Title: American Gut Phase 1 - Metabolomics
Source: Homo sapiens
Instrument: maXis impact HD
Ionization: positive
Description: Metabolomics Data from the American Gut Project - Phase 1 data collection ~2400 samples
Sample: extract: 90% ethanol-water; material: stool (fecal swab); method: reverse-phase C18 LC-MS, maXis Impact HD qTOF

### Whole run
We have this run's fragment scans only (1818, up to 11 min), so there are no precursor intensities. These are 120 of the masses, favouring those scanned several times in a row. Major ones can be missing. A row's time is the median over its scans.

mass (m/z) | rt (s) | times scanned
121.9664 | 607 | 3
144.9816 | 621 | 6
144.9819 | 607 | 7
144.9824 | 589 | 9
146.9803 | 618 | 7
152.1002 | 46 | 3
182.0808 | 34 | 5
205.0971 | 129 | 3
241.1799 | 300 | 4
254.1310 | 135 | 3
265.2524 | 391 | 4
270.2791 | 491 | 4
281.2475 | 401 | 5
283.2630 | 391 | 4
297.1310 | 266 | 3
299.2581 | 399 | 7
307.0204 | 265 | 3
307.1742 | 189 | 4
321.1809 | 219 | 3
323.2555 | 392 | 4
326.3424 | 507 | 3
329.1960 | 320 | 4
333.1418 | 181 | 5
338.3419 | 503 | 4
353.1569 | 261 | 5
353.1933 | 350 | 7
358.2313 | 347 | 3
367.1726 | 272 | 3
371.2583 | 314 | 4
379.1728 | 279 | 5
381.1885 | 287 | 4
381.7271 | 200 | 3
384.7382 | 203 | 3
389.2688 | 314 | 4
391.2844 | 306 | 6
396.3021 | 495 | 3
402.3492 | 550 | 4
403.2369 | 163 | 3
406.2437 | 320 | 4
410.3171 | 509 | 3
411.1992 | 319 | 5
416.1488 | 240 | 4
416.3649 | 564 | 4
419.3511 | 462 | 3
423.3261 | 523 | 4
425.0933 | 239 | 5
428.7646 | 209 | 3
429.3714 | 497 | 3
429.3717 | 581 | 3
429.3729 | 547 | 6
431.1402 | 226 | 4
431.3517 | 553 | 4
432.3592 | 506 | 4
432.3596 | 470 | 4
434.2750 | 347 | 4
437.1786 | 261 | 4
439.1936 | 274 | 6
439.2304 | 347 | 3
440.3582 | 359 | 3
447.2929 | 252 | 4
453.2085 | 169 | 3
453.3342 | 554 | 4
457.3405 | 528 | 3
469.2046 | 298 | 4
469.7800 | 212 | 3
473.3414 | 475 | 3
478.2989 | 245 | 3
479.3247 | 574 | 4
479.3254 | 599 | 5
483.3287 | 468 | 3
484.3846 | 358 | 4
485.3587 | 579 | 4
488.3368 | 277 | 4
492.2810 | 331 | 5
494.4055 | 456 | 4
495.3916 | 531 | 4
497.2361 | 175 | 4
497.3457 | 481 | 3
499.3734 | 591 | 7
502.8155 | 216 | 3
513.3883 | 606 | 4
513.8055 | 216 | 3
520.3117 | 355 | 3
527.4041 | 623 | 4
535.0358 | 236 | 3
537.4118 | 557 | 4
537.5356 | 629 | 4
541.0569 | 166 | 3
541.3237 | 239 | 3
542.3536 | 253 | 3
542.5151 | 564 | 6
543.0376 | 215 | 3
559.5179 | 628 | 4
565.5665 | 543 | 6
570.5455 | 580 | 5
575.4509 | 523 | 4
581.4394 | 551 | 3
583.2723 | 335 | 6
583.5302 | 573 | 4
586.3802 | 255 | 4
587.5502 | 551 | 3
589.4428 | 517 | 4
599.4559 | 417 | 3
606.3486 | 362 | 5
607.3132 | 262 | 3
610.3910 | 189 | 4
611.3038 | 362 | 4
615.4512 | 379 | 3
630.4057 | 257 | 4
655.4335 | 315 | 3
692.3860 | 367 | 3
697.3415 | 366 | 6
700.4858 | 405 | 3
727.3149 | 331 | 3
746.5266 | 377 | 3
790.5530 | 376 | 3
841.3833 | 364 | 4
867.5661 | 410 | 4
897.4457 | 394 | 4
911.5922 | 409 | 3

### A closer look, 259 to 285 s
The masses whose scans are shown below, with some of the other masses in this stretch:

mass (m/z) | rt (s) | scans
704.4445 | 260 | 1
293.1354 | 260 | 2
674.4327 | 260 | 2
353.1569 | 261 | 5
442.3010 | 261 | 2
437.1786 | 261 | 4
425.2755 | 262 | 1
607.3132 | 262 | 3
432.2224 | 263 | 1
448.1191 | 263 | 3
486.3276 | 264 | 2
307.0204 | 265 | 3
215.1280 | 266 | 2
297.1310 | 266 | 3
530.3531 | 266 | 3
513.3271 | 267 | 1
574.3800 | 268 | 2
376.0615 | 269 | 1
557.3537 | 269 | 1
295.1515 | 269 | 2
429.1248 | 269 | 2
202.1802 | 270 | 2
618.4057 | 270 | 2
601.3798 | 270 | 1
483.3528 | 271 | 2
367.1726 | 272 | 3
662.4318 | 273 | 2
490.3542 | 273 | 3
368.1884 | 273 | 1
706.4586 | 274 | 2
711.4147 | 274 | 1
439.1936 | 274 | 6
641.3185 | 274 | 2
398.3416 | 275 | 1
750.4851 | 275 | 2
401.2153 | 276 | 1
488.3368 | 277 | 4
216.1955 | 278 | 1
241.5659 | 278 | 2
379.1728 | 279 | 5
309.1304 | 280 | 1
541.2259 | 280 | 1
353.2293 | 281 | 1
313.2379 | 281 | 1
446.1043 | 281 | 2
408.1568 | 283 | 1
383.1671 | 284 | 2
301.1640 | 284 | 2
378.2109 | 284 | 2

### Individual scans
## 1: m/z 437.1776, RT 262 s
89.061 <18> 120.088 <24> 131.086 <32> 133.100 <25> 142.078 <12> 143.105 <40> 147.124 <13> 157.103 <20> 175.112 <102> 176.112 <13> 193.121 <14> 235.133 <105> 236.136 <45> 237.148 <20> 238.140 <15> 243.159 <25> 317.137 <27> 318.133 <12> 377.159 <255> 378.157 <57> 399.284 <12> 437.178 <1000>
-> C20H30NaO9+; most likely C20H30O9 as [M+Na]+. No structure assigned. (p = 0.94).
Candidates for C20H30O9 [M+Na]+, with the chance of each:
0.11 C=C(CCOC(C)=O)CC1CC(OC(C)=O)C(OC(C)=O)C(CCOC(C)=O)O1
0.09 CC(=O)OC(C)CC(CC(CC1CC2CC(CC(=O)O2)O1)OC(C)=O)OC(C)=O (in silico)
0.05 CC(=O)OC(C)CC(CC(CC1CC(OC(C)=O)C=CO1)OC(C)=O)OC(C)=O (in silico)
0.04 C=CC(CC(COC(C)=O)OC(C)=O)OC(C=C)CC(COC(C)=O)OC(C)=O
0.71 not listed
Peak formulas, by exact mass:
131.086 C10H11+
133.100 C10H13+
175.112 C12H15O+
235.133 C14H19O3+
237.148 C14H21O3+
243.159 C13H23O4+
377.159 C20H25O7+
437.178 precursor

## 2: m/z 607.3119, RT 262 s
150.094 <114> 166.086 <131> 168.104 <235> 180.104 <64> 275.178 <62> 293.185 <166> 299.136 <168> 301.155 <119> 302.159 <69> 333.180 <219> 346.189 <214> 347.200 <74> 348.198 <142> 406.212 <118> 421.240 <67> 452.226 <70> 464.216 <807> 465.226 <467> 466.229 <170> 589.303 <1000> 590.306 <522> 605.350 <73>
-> C33H43N4O7+; most likely C33H42N4O7 as [M+H]+. No structure assigned. (p = 0.94).
Peak formulas, by exact mass:
166.086 C9H12NO2+
275.178 C21H23+
293.185 C16H25N2O3+
299.136 C12H19N4O5+
301.155 C17H21N2O3+
302.159 C14H24NO6+
333.180 C18H25N2O4+
346.189 C22H24N3O+
347.200 C24H27O2+
406.212 C24H28N3O3+
464.216 C26H30N3O5+
465.226 C28H33O6+
589.303 C33H41N4O6+ loss of H2O

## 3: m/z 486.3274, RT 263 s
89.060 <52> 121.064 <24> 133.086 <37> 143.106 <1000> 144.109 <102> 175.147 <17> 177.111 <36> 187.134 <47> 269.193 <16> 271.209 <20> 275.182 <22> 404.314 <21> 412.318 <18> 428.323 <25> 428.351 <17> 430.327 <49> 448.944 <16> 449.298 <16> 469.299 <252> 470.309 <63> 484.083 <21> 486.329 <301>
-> C22H48NO10+; most likely C22H44O10 as [M+NH4]+. No structure assigned. (p = 0.96).
Candidates for C22H44O10 [M+NH4]+, with the chance of each:
0.45 CCCCCC(=O)OCCOCCOCCOCCOCCOCCOCCOCCO
0.55 not listed
Peak formulas, by exact mass:
89.060 C4H9O2+
143.106 C8H15O2+
469.299 C22H45O10+ loss of NH3
486.329 precursor

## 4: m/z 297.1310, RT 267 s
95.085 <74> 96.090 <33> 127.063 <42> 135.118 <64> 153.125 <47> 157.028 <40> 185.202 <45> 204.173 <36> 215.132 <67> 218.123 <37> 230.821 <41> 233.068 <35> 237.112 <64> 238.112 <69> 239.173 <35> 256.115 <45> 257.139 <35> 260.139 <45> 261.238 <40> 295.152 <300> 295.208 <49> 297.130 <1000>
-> Composition C13H22NaO6+; not identified further. This scan alone may not settle the call.

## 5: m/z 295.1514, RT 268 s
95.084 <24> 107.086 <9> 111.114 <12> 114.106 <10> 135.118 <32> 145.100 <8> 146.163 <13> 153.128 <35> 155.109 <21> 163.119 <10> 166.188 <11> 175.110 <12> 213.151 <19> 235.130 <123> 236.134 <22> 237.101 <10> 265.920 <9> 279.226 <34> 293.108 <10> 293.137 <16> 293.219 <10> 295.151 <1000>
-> Best ion formula, uncertain: C14H24NaO5+.

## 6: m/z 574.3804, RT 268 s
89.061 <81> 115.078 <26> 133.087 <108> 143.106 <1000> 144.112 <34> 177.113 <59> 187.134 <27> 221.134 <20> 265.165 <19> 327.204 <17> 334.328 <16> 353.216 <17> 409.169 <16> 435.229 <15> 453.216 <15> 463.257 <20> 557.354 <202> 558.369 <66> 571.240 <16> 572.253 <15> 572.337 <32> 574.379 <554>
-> C26H56NO12+; most likely C26H52O12 as [M+NH4]+. No structure assigned. This scan alone may not settle the call. (p = 0.92).
Candidates for C26H52O12 [M+NH4]+, with the chance of each:
0.45 CCCCCC(=O)OCCOCCOCCOCCOCCOCCOCCOCCOCCOCCO
0.55 not listed
Peak formulas, by exact mass:
143.106 C8H15O2+
557.354 C26H53O12+ loss of NH3
574.379 precursor

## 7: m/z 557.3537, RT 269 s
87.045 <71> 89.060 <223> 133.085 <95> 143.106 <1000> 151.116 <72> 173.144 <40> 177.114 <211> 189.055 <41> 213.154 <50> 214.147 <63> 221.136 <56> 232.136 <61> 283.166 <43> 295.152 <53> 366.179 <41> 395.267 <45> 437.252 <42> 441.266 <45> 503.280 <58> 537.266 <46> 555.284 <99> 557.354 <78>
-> Elutes with scan 6, and together they fit one molecule, C26H52O12, as [M+NH4]+ there and [M+H]+ here. That would make the ion C26H53O12+.
Peak formulas, by exact mass:
89.060 C4H9O2+
143.106 C8H15O2+
189.055 C11H9O3+
295.152 C16H23O5+
557.354 precursor

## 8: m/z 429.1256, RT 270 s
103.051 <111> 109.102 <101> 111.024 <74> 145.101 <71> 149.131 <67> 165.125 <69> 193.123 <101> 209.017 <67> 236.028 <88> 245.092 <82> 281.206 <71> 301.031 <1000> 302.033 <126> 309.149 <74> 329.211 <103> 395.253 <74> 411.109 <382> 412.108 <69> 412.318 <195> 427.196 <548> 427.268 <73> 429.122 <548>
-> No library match. No confident formula. Fragments with one fitting formula: 145.101 C11H13+, 109.102 C8H13+.

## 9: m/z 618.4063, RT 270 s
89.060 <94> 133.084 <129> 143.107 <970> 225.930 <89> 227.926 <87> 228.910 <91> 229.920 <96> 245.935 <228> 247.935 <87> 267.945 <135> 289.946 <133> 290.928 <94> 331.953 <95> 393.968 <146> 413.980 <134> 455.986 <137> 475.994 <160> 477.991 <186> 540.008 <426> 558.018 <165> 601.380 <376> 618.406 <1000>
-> C28H60NO13+; most likely C28H56O13 as [M+NH4]+. No structure assigned.

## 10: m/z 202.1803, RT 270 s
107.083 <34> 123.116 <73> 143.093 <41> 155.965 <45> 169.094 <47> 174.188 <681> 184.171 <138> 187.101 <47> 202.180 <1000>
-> Composition C11H24NO2+; not identified further.

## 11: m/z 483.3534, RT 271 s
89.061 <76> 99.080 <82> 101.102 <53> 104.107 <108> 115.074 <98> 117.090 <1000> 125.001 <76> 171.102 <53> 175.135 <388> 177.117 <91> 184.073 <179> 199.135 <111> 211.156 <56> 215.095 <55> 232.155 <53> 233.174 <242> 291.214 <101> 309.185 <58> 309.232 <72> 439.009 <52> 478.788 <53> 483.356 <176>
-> Likely PPG (8), CC(O)COC(C)COC(C)COC(C)COC(C)COC(C)COC(C)COC(C)CO (C24H50O9, [M+H]+). (p = 0.83).
Candidates for C24H50O9 [M+H]+, with the chance of each:
0.83 PPG (8), CC(O)COC(C)COC(C)COC(C)COC(C)COC(C)COC(C)COC(C)CO
0.04 CC(O)COC(C)COC(C)COC(C)COCC(C)OCC(C)OCC(C)OCC(C)O
0.13 not listed
Peak formulas, by exact mass:
99.080 C6H11O+
117.090 C6H13O2+
171.102 C9H15O3+
233.174 C12H25O4+
483.356 precursor

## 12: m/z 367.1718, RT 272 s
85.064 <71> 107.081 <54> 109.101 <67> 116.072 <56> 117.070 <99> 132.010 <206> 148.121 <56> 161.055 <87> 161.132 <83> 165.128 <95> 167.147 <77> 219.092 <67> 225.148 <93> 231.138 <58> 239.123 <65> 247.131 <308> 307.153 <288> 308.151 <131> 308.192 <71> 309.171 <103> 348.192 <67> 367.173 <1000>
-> Best ion formula, uncertain: C17H28NaO7+. This scan alone may not settle the call.

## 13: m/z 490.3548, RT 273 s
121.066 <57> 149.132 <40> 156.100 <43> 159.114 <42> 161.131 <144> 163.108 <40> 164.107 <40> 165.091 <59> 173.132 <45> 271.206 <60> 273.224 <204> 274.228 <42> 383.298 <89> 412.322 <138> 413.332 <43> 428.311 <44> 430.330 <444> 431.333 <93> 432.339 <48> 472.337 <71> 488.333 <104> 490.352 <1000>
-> Composition C29H48NO5+; not identified further. This scan alone may not settle the call.

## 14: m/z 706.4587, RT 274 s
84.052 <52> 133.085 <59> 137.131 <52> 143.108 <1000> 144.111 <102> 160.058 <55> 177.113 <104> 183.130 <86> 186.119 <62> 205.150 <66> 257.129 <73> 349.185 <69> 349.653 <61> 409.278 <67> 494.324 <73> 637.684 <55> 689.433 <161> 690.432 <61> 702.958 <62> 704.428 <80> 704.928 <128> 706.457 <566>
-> Best ion formula, uncertain: C32H68NO15+. This scan alone may not settle the call.

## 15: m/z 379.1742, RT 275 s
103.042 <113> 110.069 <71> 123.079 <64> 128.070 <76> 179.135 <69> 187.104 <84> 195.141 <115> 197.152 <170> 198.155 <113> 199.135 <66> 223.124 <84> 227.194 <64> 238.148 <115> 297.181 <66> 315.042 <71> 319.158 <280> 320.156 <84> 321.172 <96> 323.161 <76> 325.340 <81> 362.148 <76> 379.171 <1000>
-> Best ion formula, uncertain: C18H28NaO7+. This scan alone may not settle the call.

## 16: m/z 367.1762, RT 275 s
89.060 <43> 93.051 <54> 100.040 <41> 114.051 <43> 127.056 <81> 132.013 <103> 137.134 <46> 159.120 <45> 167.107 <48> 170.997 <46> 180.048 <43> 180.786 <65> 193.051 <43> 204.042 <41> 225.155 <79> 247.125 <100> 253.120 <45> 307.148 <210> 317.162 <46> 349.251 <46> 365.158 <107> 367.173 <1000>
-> Best ion formula, uncertain: C19H27O7+. This scan alone may not settle the call.

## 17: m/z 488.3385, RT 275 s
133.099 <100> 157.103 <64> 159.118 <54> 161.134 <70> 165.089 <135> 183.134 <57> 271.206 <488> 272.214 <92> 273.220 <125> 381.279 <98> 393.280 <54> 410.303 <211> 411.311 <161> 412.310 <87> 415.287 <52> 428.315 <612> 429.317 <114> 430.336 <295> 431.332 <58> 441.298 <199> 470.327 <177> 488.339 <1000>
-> C29H46NO5+; most likely C29H45NO5 as [M+H]+. No structure assigned. (p = 0.86).
Candidates for C29H45NO5 [M+H]+, with the chance of each:
0.16 CC(=O)OC1CCC2(C)C(CCC3C2CCC2(C)C3CC3OC4(OCC(C)CC4=NO)C(C)C32)C1
0.05 CC(=O)OC1CCC2(C)C(CCC3C2CCC2(C)C3CC3OC4(CC(C)CO4)C(=NO)C(C)C32)C1
0.79 not listed
Peak formulas, by exact mass:
271.206 C19H27O+
272.214 C19H28O+•
273.220 C19H29O+
381.279 C26H37O2+
393.280 C27H37O2+
410.303 C27H40NO2+ loss of C2H6O3
411.311 C24H43O5+ loss of C5H3N
428.315 C27H42NO3+ loss of C2H4O2
441.298 C28H41O4+ loss of CH5NO
470.327 C29H44NO4+ loss of H2O
488.339 precursor

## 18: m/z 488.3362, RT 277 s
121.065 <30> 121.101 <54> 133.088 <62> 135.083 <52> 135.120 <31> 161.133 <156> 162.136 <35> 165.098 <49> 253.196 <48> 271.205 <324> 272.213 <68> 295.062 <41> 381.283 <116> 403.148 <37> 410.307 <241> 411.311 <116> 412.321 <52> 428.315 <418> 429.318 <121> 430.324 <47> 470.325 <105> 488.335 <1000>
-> C29H46NO5+; most likely C29H45NO5 as [M+H]+. No structure assigned. (p = 0.92).
Peak formulas, by exact mass:
121.065 C8H9O+
121.101 C9H13+
161.133 C12H17+
253.196 C19H25+
271.205 C19H27O+
272.213 C19H28O+•
412.321 C27H42NO2+ loss of C2H4O3
428.315 C27H42NO3+ loss of C2H4O2
470.325 C29H44NO4+ loss of H2O
488.335 precursor

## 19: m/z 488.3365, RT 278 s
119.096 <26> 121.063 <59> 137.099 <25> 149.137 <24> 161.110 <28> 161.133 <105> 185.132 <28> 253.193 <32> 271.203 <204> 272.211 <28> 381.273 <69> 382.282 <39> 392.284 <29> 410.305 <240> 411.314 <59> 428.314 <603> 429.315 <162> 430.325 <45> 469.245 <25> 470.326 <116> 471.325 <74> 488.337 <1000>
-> Composition C29H46NO5+; not identified further. This scan alone may not settle the call. (p = 0.91).
Peak formulas, by exact mass:
161.133 C12H17+
185.132 C14H17+
410.305 C27H40NO2+ loss of C2H6O3
428.314 C27H42NO3+ loss of C2H4O2
470.326 C29H44NO4+ loss of H2O
488.337 precursor

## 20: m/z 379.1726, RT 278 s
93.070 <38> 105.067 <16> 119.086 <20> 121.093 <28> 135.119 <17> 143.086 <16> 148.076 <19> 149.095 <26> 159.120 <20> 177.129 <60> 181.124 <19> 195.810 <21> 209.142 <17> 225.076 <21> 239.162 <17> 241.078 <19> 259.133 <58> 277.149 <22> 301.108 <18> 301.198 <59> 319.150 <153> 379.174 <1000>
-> Best ion formula, uncertain: C18H28NaO7+.

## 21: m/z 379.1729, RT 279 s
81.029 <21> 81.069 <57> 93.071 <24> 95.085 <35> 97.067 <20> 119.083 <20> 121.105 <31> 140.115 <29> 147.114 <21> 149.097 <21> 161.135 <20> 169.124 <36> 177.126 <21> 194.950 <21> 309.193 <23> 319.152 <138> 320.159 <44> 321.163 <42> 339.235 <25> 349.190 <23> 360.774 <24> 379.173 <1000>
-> Best ion formula, uncertain: C18H28NaO7+.

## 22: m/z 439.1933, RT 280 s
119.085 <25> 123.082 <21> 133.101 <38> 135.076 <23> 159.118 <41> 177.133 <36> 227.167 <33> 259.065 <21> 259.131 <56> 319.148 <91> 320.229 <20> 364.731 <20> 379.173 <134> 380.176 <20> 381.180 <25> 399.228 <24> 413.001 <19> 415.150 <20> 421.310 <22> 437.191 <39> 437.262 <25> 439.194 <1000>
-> Composition C20H32NaO9+; not identified further. This scan alone may not settle the call.

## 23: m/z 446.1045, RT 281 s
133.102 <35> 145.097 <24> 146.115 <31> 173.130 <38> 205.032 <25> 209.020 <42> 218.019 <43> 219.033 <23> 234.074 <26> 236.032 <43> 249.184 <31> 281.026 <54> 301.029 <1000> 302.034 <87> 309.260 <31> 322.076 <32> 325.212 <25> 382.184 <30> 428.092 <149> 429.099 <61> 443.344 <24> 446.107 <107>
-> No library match. Candidate ion formulas, none certain: C16H20N3O12+, score 0.70. Top candidate: [M+H]+ of C16H19N3O12. Assuming C16H20N3O12+: assigned ions: 428.092 C16H18N3O11+, 301.029 C10H9N2O9+, 281.026 C7H9N2O10+, 209.020 C8H5N2O5+. Mass differences fit H2O to 428.092.

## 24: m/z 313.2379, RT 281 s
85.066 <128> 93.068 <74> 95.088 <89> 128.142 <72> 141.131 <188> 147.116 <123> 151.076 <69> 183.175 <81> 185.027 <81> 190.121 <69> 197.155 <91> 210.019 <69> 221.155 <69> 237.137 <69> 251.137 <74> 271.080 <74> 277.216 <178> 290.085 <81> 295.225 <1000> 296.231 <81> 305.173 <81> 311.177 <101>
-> Composition C18H33O4+; not identified further. (p = 0.94).
Peak formulas, by exact mass:
85.066 C5H9O+
147.116 C11H15+
151.076 C9H11O2+
183.175 C12H23O+
277.216 C18H29O2+ loss of 2 H2O
295.225 C18H31O3+ loss of H2O

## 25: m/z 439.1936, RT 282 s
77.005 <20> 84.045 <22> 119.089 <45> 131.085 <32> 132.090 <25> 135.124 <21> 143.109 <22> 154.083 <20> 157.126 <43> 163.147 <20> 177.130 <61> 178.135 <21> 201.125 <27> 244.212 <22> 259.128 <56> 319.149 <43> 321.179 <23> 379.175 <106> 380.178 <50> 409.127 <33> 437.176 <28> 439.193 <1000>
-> Best ion formula, uncertain: C20H32NaO9+. This scan alone may not settle the call.

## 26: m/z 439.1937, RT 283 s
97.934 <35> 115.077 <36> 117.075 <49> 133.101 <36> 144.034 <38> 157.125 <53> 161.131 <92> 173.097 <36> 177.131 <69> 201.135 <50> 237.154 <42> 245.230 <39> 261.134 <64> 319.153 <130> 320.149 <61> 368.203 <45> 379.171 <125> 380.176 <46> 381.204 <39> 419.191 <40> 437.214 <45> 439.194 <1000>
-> Composition C20H32NaO9+; not identified further. This scan alone may not settle the call.

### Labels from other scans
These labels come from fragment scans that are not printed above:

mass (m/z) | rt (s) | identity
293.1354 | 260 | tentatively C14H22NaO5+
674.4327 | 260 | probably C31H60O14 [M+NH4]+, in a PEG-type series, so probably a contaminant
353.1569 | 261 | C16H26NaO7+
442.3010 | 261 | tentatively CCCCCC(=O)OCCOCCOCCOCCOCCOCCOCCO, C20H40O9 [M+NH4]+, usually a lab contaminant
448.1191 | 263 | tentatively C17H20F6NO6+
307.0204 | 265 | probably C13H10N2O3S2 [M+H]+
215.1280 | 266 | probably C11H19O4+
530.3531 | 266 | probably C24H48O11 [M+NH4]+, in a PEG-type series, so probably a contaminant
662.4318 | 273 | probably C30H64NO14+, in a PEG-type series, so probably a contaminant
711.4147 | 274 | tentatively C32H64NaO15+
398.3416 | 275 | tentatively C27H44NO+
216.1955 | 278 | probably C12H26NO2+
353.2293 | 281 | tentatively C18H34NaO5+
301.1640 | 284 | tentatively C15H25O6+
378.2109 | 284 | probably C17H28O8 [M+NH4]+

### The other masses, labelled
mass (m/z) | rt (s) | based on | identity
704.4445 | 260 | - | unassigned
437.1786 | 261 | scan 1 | probably C20H30O9 [M+Na]+
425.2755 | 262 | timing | probably [M+H]+ of the molecule that gives 442.3010 (tentatively CCCCCC(=O)OCCOCCOCCOCCOCCOCCOCCO), usually a lab contaminant
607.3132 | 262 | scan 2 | probably C33H42N4O7 [M+H]+
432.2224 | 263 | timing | probably [M+NH4]+ of the molecule that gives 437.1786 (C20H30O9)
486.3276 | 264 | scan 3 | probably C22H44O10 [M+NH4]+, in a PEG-type series, so probably a contaminant
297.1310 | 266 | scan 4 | probably C13H22NaO6+
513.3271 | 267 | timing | probably [M+H]+ of the molecule that gives 530.3531 (C24H48O11), in a PEG-type series, so probably a contaminant
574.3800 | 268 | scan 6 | probably C26H52O12 [M+NH4]+, in a PEG-type series, so probably a contaminant
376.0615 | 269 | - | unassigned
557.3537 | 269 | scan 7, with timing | probably [M+H]+ of the molecule that gives 574.3800 (C26H52O12), in a PEG-type series, so probably a contaminant
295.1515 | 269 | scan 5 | tentatively C14H24NaO5+
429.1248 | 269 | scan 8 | unassigned
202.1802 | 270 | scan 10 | probably C11H24NO2+
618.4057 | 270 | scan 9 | probably C28H56O13 [M+NH4]+, in a PEG-type series, so probably a contaminant
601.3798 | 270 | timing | probably [M+H]+ of the molecule that gives 618.4057 (C28H56O13), in a PEG-type series, so probably a contaminant
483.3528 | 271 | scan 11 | likely PPG (8), C24H50O9 [M+H]+, usually a lab contaminant
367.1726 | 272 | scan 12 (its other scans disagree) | tentatively C17H28NaO7+
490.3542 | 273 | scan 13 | probably C29H48NO5+
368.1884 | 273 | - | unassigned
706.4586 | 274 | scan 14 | tentatively C32H68NO15+, in a PEG-type series, so probably a contaminant
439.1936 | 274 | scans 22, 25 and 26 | probably C20H32NaO9+
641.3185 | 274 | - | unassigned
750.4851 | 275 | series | likely a PEG-type polymer or detergent, in a series 44.026 Da apart in neutral mass
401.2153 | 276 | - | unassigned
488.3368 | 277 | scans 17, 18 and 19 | probably C29H45NO5 [M+H]+
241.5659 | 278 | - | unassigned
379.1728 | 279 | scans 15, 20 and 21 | tentatively C18H28NaO7+
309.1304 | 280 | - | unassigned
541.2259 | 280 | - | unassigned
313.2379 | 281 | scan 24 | C18H33O4+
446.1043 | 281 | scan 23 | unassigned
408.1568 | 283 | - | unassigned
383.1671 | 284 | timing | probably [M+Na]+ of the molecule that gives 378.2109 (C17H28O8)

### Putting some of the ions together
- At 261 s, 2 masses probably come from one molecule, tentatively CCCCCC(=O)OCCOCCOCCOCCOCCOCCOCCO (C20H40O9), usually a lab contaminant: 442.3010 [M+NH4]+ and 425.2755 [M+H]+.
- At 261 s, 2 masses probably come from one molecule, C20H30O9: 437.1786 [M+Na]+ and 432.2224 [M+NH4]+.
- At 266 s, 2 masses probably come from one molecule, C24H48O11, in a PEG-type series, so probably a contaminant: 530.3531 [M+NH4]+ and 513.3271 [M+H]+.
- At 268 s, 2 masses probably come from one molecule, C26H52O12, in a PEG-type series, so probably a contaminant: 574.3800 [M+NH4]+ and 557.3537 [M+H]+.
- At 270 s, 2 masses probably come from one molecule, C28H56O13, in a PEG-type series, so probably a contaminant: 618.4057 [M+NH4]+ and 601.3798 [M+H]+.
- At 284 s, 2 masses probably come from one molecule, C17H28O8: 378.2109 [M+NH4]+ and 383.1671 [M+Na]+.